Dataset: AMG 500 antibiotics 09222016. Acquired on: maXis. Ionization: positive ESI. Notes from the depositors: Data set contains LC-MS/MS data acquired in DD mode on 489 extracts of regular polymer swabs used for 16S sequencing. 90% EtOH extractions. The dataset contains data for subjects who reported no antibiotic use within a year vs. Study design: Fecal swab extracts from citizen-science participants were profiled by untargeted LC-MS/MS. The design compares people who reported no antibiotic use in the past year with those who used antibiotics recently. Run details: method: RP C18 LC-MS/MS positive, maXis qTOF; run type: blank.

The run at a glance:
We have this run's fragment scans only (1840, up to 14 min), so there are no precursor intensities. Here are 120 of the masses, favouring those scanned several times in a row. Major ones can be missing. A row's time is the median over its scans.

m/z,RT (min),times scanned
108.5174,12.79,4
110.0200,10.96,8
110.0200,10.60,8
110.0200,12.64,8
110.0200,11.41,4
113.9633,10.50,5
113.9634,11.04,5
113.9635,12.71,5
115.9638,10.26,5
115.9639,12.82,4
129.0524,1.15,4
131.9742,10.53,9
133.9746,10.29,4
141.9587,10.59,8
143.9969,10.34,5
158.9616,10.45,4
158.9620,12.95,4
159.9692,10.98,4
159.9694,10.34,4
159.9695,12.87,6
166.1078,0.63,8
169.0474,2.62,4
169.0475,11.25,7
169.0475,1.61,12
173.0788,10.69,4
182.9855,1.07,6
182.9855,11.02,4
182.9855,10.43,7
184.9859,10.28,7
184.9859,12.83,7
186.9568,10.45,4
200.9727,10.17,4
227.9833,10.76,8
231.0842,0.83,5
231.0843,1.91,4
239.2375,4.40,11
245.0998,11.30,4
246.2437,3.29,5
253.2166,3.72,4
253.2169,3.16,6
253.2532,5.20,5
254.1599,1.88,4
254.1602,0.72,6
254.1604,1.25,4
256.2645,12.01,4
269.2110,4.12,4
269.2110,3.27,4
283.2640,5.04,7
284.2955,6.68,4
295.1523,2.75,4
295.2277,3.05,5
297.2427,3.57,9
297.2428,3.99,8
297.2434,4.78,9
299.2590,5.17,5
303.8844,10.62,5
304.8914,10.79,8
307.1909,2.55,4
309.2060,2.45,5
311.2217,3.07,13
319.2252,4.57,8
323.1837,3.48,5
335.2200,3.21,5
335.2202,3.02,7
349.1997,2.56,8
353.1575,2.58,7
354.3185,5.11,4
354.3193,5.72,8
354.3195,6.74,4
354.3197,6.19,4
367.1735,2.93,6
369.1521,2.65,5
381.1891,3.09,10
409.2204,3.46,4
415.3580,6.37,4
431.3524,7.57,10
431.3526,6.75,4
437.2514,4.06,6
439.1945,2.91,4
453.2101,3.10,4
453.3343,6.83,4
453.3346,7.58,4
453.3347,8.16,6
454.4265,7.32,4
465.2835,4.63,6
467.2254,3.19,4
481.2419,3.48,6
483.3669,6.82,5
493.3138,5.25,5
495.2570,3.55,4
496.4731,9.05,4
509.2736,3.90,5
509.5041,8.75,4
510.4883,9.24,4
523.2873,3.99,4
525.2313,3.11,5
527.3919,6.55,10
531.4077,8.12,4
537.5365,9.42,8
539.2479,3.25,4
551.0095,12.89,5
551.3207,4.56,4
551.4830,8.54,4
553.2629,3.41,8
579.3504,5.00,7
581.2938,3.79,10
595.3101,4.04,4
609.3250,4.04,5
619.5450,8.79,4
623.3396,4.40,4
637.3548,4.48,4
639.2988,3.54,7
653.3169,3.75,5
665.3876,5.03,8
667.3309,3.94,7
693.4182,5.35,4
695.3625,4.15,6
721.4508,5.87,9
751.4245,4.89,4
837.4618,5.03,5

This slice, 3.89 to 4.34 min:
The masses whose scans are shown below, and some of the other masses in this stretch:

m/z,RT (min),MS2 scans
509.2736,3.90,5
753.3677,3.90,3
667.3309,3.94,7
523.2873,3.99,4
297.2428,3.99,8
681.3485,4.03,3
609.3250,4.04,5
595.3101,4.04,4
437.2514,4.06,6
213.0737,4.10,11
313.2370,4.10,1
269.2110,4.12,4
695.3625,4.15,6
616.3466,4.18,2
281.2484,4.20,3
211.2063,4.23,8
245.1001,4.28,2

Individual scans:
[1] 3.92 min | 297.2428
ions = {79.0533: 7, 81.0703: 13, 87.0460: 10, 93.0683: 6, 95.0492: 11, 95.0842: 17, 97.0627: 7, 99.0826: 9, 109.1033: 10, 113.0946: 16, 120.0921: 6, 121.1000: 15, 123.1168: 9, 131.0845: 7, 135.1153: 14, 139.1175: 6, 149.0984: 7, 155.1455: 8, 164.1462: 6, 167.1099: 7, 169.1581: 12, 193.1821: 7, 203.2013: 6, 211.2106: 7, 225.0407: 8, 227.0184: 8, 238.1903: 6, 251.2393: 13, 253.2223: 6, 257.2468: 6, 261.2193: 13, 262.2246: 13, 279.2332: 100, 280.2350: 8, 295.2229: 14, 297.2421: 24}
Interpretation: The ion is C18H33O3+. A better scan would help confirm this.
Peak assignments: m/z 79.0533 C6H7+ | m/z 81.0703 C6H9+ | m/z 95.0492 C6H7O+ | m/z 121.1000 C9H13+ | m/z 123.1168 C9H15+ | m/z 131.0845 C10H11+ | m/z 169.1581 C11H21O+ | m/z 203.2013 C12H27O2+ (C6H6O lost) | m/z 279.2332 C18H31O2+ (H2O lost) | m/z 297.2421 precursor

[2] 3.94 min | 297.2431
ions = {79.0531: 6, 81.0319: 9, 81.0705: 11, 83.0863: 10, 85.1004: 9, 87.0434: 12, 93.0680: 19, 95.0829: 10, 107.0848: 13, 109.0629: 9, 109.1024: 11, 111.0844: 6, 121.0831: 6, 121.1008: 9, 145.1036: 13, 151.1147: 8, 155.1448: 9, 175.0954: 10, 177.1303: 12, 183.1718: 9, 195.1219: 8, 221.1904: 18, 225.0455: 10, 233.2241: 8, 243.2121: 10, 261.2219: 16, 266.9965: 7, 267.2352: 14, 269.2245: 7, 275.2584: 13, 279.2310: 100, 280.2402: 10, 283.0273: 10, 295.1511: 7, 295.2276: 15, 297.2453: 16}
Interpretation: The ion is C18H33O3+.
Peak assignments: m/z 81.0705 C6H9+ | m/z 83.0863 C6H11+ | m/z 85.1004 C6H13+ | m/z 87.0434 C4H7O2+ | m/z 107.0848 C8H11+ | m/z 121.1008 C9H13+ | m/z 221.1904 C15H25O+ (C3H8O2 lost) | m/z 243.2121 C18H27+ (3 H2O lost) | m/z 261.2219 C18H29O+ (2 H2O lost) | m/z 279.2310 C18H31O2+ (H2O lost) | m/z 297.2453 precursor

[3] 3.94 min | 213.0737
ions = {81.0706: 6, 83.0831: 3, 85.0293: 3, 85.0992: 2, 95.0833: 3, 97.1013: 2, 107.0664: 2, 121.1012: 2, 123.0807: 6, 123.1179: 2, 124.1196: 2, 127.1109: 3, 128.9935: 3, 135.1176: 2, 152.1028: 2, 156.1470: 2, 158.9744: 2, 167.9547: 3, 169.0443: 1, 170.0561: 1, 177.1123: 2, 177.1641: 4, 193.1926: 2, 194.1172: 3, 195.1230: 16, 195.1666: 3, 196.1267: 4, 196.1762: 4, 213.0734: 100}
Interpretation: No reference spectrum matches. No formula scored well. By mass alone: 85.0293 C4H5O2+, 81.0706 C6H9+.

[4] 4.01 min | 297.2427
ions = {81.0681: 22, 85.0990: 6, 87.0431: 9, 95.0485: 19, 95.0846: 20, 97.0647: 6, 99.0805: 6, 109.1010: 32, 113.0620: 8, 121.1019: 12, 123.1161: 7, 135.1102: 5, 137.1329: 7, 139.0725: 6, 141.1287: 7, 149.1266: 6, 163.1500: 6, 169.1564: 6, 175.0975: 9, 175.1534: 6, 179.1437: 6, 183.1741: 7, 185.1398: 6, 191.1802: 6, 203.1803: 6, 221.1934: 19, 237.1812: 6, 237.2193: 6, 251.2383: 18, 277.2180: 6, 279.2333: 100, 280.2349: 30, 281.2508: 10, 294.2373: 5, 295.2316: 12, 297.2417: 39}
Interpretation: The ion is C18H33O3+.
Peak assignments: m/z 87.0431 C4H7O2+ | m/z 95.0485 C6H7O+ | m/z 95.0846 C7H11+ | m/z 97.0647 C6H9O+ | m/z 99.0805 C6H11O+ | m/z 109.1010 C8H13+ | m/z 121.1019 C9H13+ | m/z 123.1161 C9H15+ | m/z 137.1329 C10H17+ | m/z 179.1437 C12H19O+ | m/z 183.1741 C12H23O+ | m/z 191.1802 C14H23+ | m/z 203.1803 C15H23+ | m/z 251.2383 C17H31O+ (CH2O2 lost) | m/z 279.2333 C18H31O2+ (H2O lost) | m/z 297.2417 precursor

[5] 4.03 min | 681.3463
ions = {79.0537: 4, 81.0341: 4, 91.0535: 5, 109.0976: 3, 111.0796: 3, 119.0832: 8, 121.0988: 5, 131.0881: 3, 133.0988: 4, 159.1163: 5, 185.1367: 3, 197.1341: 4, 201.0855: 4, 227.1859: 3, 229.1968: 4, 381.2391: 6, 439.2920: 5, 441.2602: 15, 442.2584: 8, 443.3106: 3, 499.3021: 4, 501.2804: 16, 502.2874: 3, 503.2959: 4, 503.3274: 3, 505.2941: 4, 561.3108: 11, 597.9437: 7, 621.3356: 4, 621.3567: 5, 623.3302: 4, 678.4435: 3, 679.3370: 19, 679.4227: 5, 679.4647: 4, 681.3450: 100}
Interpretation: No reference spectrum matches. No formula scored well. Precursor loses C6H12O6 to 501.2804. By mass alone: 159.1163 C12H15+, 91.0535 C7H7+, 81.0341 C5H5O+, 79.0537 C6H7+.

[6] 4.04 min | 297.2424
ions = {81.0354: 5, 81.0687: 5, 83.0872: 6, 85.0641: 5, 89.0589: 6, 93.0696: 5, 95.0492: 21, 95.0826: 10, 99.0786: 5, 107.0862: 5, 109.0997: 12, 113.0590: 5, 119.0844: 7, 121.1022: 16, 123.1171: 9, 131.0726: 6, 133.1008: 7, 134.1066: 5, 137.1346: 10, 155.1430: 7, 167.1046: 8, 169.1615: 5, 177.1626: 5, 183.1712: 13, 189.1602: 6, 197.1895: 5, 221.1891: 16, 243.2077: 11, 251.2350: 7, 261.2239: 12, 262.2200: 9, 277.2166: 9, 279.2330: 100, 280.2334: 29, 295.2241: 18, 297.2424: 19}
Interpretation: The ion is C18H33O3+.
Peak assignments: m/z 85.0641 C5H9O+ | m/z 93.0696 C7H9+ | m/z 95.0492 C6H7O+ | m/z 107.0862 C8H11+ | m/z 113.0590 C6H9O2+ | m/z 119.0844 C9H11+ | m/z 123.1171 C9H15+ | m/z 133.1008 C10H13+ | m/z 155.1430 C10H19O+ | m/z 177.1626 C13H21+ | m/z 197.1895 C13H25O+ | m/z 221.1891 C15H25O+ (C3H8O2 lost) | m/z 279.2330 C18H31O2+ (H2O lost) | m/z 297.2424 precursor

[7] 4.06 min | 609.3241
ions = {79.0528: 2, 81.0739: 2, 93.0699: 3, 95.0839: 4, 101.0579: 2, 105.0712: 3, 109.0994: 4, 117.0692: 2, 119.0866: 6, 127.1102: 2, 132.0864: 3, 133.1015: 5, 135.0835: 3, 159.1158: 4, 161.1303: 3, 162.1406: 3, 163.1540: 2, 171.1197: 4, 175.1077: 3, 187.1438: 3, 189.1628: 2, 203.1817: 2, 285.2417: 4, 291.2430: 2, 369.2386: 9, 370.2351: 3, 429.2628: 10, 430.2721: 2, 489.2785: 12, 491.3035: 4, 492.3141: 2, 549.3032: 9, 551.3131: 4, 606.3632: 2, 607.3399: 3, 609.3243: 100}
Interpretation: Tentative composition C30H50NaO11+.
Peak assignments: m/z 93.0699 C7H9+ | m/z 117.0692 C9H9+ | m/z 133.1015 C10H13+ | m/z 159.1158 C12H15+ | m/z 162.1406 C12H18+• | m/z 189.1628 C14H21+ | m/z 285.2417 C17H33O3+ | m/z 369.2386 C22H34NaO3+ | m/z 370.2351 C20H34O6+• | m/z 429.2628 C24H38NaO5+ | m/z 549.3032 C28H46NaO9+ (C2H4O2 lost) | m/z 609.3243 precursor

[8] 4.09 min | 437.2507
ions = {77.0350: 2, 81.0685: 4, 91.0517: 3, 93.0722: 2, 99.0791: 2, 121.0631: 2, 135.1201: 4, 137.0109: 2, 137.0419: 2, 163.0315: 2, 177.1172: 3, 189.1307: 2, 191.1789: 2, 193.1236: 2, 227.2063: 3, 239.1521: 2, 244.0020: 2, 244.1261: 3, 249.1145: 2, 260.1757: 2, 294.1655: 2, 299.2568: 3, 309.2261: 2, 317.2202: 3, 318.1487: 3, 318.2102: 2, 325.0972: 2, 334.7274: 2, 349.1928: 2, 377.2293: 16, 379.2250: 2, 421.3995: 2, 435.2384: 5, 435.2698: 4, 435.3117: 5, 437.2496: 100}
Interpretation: Tentative composition C22H38NaO7+.

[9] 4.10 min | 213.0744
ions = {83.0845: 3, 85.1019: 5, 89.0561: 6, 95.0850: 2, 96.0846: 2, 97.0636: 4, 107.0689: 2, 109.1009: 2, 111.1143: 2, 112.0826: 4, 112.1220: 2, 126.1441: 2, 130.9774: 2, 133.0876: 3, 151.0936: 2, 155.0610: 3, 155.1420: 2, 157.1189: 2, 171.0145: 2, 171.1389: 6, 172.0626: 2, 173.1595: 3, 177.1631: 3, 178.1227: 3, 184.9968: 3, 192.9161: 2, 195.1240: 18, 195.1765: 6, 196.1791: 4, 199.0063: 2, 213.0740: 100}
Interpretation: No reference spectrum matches. No formula scored well. By mass alone: 109.1009 C8H13+, 95.0850 C7H11+, 85.1019 C6H13+, 83.0845 C6H11+.

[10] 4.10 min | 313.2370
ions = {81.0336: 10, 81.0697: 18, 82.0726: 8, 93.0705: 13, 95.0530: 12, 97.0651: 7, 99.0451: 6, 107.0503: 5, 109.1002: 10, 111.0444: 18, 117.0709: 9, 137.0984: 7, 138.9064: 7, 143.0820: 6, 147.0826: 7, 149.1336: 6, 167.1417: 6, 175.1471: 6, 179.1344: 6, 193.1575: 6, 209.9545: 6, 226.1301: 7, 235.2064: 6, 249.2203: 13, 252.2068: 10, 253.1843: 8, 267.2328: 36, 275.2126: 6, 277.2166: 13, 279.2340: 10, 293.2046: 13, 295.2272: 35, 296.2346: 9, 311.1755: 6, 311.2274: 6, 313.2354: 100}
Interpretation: The ion is C18H33O4+.
Peak assignments: m/z 81.0336 C5H5O+ | m/z 81.0697 C6H9+ | m/z 93.0705 C7H9+ | m/z 97.0651 C6H9O+ | m/z 109.1002 C8H13+ | m/z 111.0444 C6H7O2+ | m/z 193.1575 C13H21O+ | m/z 235.2064 C16H27O+ (C2H6O3 lost) | m/z 249.2203 C17H29O+ (CH2O2 + H2O lost) | m/z 267.2328 C17H31O2+ (CH2O2 lost) | m/z 277.2166 C18H29O2+ (2 H2O lost) | m/z 295.2272 C18H31O3+ (H2O lost) | m/z 313.2354 precursor

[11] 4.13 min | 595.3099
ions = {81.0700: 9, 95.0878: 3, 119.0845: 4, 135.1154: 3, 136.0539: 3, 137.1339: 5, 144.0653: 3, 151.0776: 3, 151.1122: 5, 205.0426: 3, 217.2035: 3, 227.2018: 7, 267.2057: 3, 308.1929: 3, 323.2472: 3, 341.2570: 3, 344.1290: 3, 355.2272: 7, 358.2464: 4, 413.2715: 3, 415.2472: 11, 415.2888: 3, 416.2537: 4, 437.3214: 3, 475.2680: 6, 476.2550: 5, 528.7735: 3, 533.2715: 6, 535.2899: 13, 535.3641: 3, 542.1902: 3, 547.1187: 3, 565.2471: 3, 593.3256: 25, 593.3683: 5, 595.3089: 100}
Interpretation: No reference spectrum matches. No formula scored well. Precursor loses C2H4O2 to 535.2899, C6H12O6 to 415.2472. By mass alone: 151.1122 C10H15O+, 144.0653 C6H10NO3+, 81.0700 C6H9+.

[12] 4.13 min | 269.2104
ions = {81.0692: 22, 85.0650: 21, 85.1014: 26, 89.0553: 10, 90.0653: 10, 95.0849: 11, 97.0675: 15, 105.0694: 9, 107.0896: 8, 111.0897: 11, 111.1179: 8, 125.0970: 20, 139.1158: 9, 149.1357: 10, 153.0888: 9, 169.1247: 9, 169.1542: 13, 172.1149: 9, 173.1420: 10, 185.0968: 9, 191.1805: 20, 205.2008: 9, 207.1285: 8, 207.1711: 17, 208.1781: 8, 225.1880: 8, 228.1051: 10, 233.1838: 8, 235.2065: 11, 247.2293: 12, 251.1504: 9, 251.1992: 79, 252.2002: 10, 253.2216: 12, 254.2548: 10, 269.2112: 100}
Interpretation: The ion is C16H29O3+.

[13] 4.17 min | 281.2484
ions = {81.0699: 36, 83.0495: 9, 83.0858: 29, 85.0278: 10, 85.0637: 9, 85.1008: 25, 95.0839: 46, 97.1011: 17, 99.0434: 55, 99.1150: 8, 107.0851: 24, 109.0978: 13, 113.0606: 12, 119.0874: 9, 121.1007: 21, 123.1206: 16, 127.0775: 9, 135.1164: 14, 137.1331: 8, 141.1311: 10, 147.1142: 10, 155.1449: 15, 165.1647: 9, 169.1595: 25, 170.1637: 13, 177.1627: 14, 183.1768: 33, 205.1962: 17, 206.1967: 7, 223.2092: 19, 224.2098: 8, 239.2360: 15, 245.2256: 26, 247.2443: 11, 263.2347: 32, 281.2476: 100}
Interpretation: The ion is C18H33O2+.
Peak assignments: m/z 81.0699 C6H9+ | m/z 83.0495 C5H7O+ | m/z 83.0858 C6H11+ | m/z 85.0278 C4H5O2+ | m/z 85.0637 C5H9O+ | m/z 85.1008 C6H13+ | m/z 97.1011 C7H13+ | m/z 99.0434 C5H7O2+ | m/z 107.0851 C8H11+ | m/z 113.0606 C6H9O2+ | m/z 121.1007 C9H13+ | m/z 135.1164 C10H15+ | m/z 137.1331 C10H17+ | m/z 165.1647 C12H21+ | m/z 169.1595 C11H21O+ | m/z 177.1627 C13H21+ | m/z 205.1962 C15H25+ (C3H8O2 lost) | m/z 239.2360 C16H31O+ (C2H2O lost) | m/z 245.2256 C18H29+ (2 H2O lost) | m/z 281.2476 precursor

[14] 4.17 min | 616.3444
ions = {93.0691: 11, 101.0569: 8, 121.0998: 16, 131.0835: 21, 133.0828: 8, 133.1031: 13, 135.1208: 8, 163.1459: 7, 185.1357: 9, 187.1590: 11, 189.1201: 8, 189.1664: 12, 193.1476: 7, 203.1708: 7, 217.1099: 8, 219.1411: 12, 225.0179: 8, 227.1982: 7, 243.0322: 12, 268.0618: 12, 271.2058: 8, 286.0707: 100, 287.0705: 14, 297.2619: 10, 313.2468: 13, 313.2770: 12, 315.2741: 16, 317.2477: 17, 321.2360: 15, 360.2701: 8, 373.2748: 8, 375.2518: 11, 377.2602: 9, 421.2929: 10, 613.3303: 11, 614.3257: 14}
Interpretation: Tentative composition C27H55NO12P+. A better scan would help confirm this.
Possible structures for C27H54NO12P [M+H]+ (probability): CCCCCCCCCCCCCCCC(=O)OCC(O)COP(=O)(O)OCCNCC1(O)OCC(O)C(O)C1O: 0.25 | CCCCCCCCCCCCCCCC(=O)OC(CO)COP(=O)(O)OCCNCC1(O)OCC(O)C(O)C1O: 0.08 | not listed: 0.67
Peak assignments: m/z 93.0691 C7H9+ | m/z 268.0618 C15H10NO4+ | m/z 271.2058 C19H27O+ | m/z 286.0707 C15H12NO5+ | m/z 313.2770 C22H35N+• | m/z 317.2477 C21H33O2+ | m/z 373.2748 C24H37O3+ | m/z 421.2929 C25H41O5+

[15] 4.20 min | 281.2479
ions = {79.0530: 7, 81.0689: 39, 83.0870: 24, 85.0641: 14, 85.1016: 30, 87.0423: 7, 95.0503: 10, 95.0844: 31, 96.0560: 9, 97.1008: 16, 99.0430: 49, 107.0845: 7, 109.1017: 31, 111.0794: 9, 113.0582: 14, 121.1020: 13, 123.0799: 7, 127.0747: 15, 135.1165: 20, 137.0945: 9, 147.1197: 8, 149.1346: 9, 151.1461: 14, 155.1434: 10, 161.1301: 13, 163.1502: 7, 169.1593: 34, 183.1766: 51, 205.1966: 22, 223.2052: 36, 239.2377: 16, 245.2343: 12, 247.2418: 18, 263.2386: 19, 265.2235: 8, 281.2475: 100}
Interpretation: The ion is C18H33O2+.
Peak assignments: m/z 81.0689 C6H9+ | m/z 85.0641 C5H9O+ | m/z 85.1016 C6H13+ | m/z 95.0844 C7H11+ | m/z 97.1008 C7H13+ | m/z 99.0430 C5H7O2+ | m/z 107.0845 C8H11+ | m/z 109.1017 C8H13+ | m/z 111.0794 C7H11O+ | m/z 121.1020 C9H13+ | m/z 123.0799 C8H11O+ | m/z 127.0747 C7H11O2+ | m/z 135.1165 C10H15+ | m/z 155.1434 C10H19O+ | m/z 169.1593 C11H21O+ | m/z 223.2052 C15H27O+ (C3H6O lost) | m/z 239.2377 C16H31O+ (C2H2O lost) | m/z 281.2475 precursor

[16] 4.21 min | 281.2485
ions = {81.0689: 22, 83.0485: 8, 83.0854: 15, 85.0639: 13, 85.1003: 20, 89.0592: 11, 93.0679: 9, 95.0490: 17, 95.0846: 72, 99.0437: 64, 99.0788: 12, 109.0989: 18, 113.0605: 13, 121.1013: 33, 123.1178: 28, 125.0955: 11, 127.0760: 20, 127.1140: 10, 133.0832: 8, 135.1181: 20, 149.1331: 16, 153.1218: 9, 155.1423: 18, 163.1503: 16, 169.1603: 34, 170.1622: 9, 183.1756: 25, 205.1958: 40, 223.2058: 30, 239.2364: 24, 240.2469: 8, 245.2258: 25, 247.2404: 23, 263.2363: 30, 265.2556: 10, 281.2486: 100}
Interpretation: The ion is C18H33O2+.
Peak assignments: m/z 81.0689 C6H9+ | m/z 83.0485 C5H7O+ | m/z 83.0854 C6H11+ | m/z 85.0639 C5H9O+ | m/z 85.1003 C6H13+ | m/z 95.0490 C6H7O+ | m/z 95.0846 C7H11+ | m/z 99.0437 C5H7O2+ | m/z 113.0605 C6H9O2+ | m/z 121.1013 C9H13+ | m/z 123.1178 C9H15+ | m/z 125.0955 C8H13O+ | m/z 127.0760 C7H11O2+ | m/z 149.1331 C11H17+ | m/z 155.1423 C10H19O+ | m/z 205.1958 C15H25+ (C3H8O2 lost) | m/z 223.2058 C15H27O+ (C3H6O lost) | m/z 239.2364 C16H31O+ (C2H2O lost) | m/z 245.2258 C18H29+ (2 H2O lost) | m/z 263.2363 C18H31O+ (H2O lost) | m/z 281.2486 precursor

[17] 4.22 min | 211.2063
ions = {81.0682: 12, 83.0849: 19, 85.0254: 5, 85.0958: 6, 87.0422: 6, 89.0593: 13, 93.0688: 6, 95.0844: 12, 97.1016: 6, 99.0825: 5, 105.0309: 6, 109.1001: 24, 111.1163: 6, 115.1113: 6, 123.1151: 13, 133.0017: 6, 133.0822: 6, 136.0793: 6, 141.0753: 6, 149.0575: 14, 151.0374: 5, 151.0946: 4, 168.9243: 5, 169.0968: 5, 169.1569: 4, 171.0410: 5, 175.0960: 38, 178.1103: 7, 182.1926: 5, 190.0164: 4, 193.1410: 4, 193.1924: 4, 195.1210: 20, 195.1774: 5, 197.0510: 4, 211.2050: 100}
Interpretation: Tentative composition C14H27O+.

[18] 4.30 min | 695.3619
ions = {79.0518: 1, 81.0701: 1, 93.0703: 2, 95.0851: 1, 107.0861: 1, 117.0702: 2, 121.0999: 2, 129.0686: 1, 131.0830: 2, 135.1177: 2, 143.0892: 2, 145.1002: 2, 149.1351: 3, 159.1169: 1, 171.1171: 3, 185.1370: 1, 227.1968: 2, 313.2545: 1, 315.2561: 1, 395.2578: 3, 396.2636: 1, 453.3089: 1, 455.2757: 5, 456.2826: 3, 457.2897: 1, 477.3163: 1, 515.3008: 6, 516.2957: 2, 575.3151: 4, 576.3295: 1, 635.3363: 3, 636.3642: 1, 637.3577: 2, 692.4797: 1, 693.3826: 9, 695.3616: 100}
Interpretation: Tentative composition C36H55O13+. A better scan would help confirm this.

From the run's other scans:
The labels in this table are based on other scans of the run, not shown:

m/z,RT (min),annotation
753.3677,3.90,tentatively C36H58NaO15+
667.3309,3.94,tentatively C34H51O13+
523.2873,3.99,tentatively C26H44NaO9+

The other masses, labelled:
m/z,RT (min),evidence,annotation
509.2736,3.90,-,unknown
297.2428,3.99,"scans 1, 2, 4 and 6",probably C18H33O3+
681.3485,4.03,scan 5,unknown
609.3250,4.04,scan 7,tentatively C30H50NaO11+
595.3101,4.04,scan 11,unknown
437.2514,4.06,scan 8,tentatively C22H38NaO7+
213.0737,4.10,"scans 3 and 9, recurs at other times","unknown (perhaps background, or a peak's tail)"
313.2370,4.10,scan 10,C18H33O4+
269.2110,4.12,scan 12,probably C16H29O3+
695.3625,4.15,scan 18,tentatively C36H55O13+
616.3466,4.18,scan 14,tentatively C27H55NO12P+
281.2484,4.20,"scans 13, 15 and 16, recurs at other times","C18H33O2+ (perhaps background, or a peak's tail)"
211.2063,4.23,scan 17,tentatively C14H27O+
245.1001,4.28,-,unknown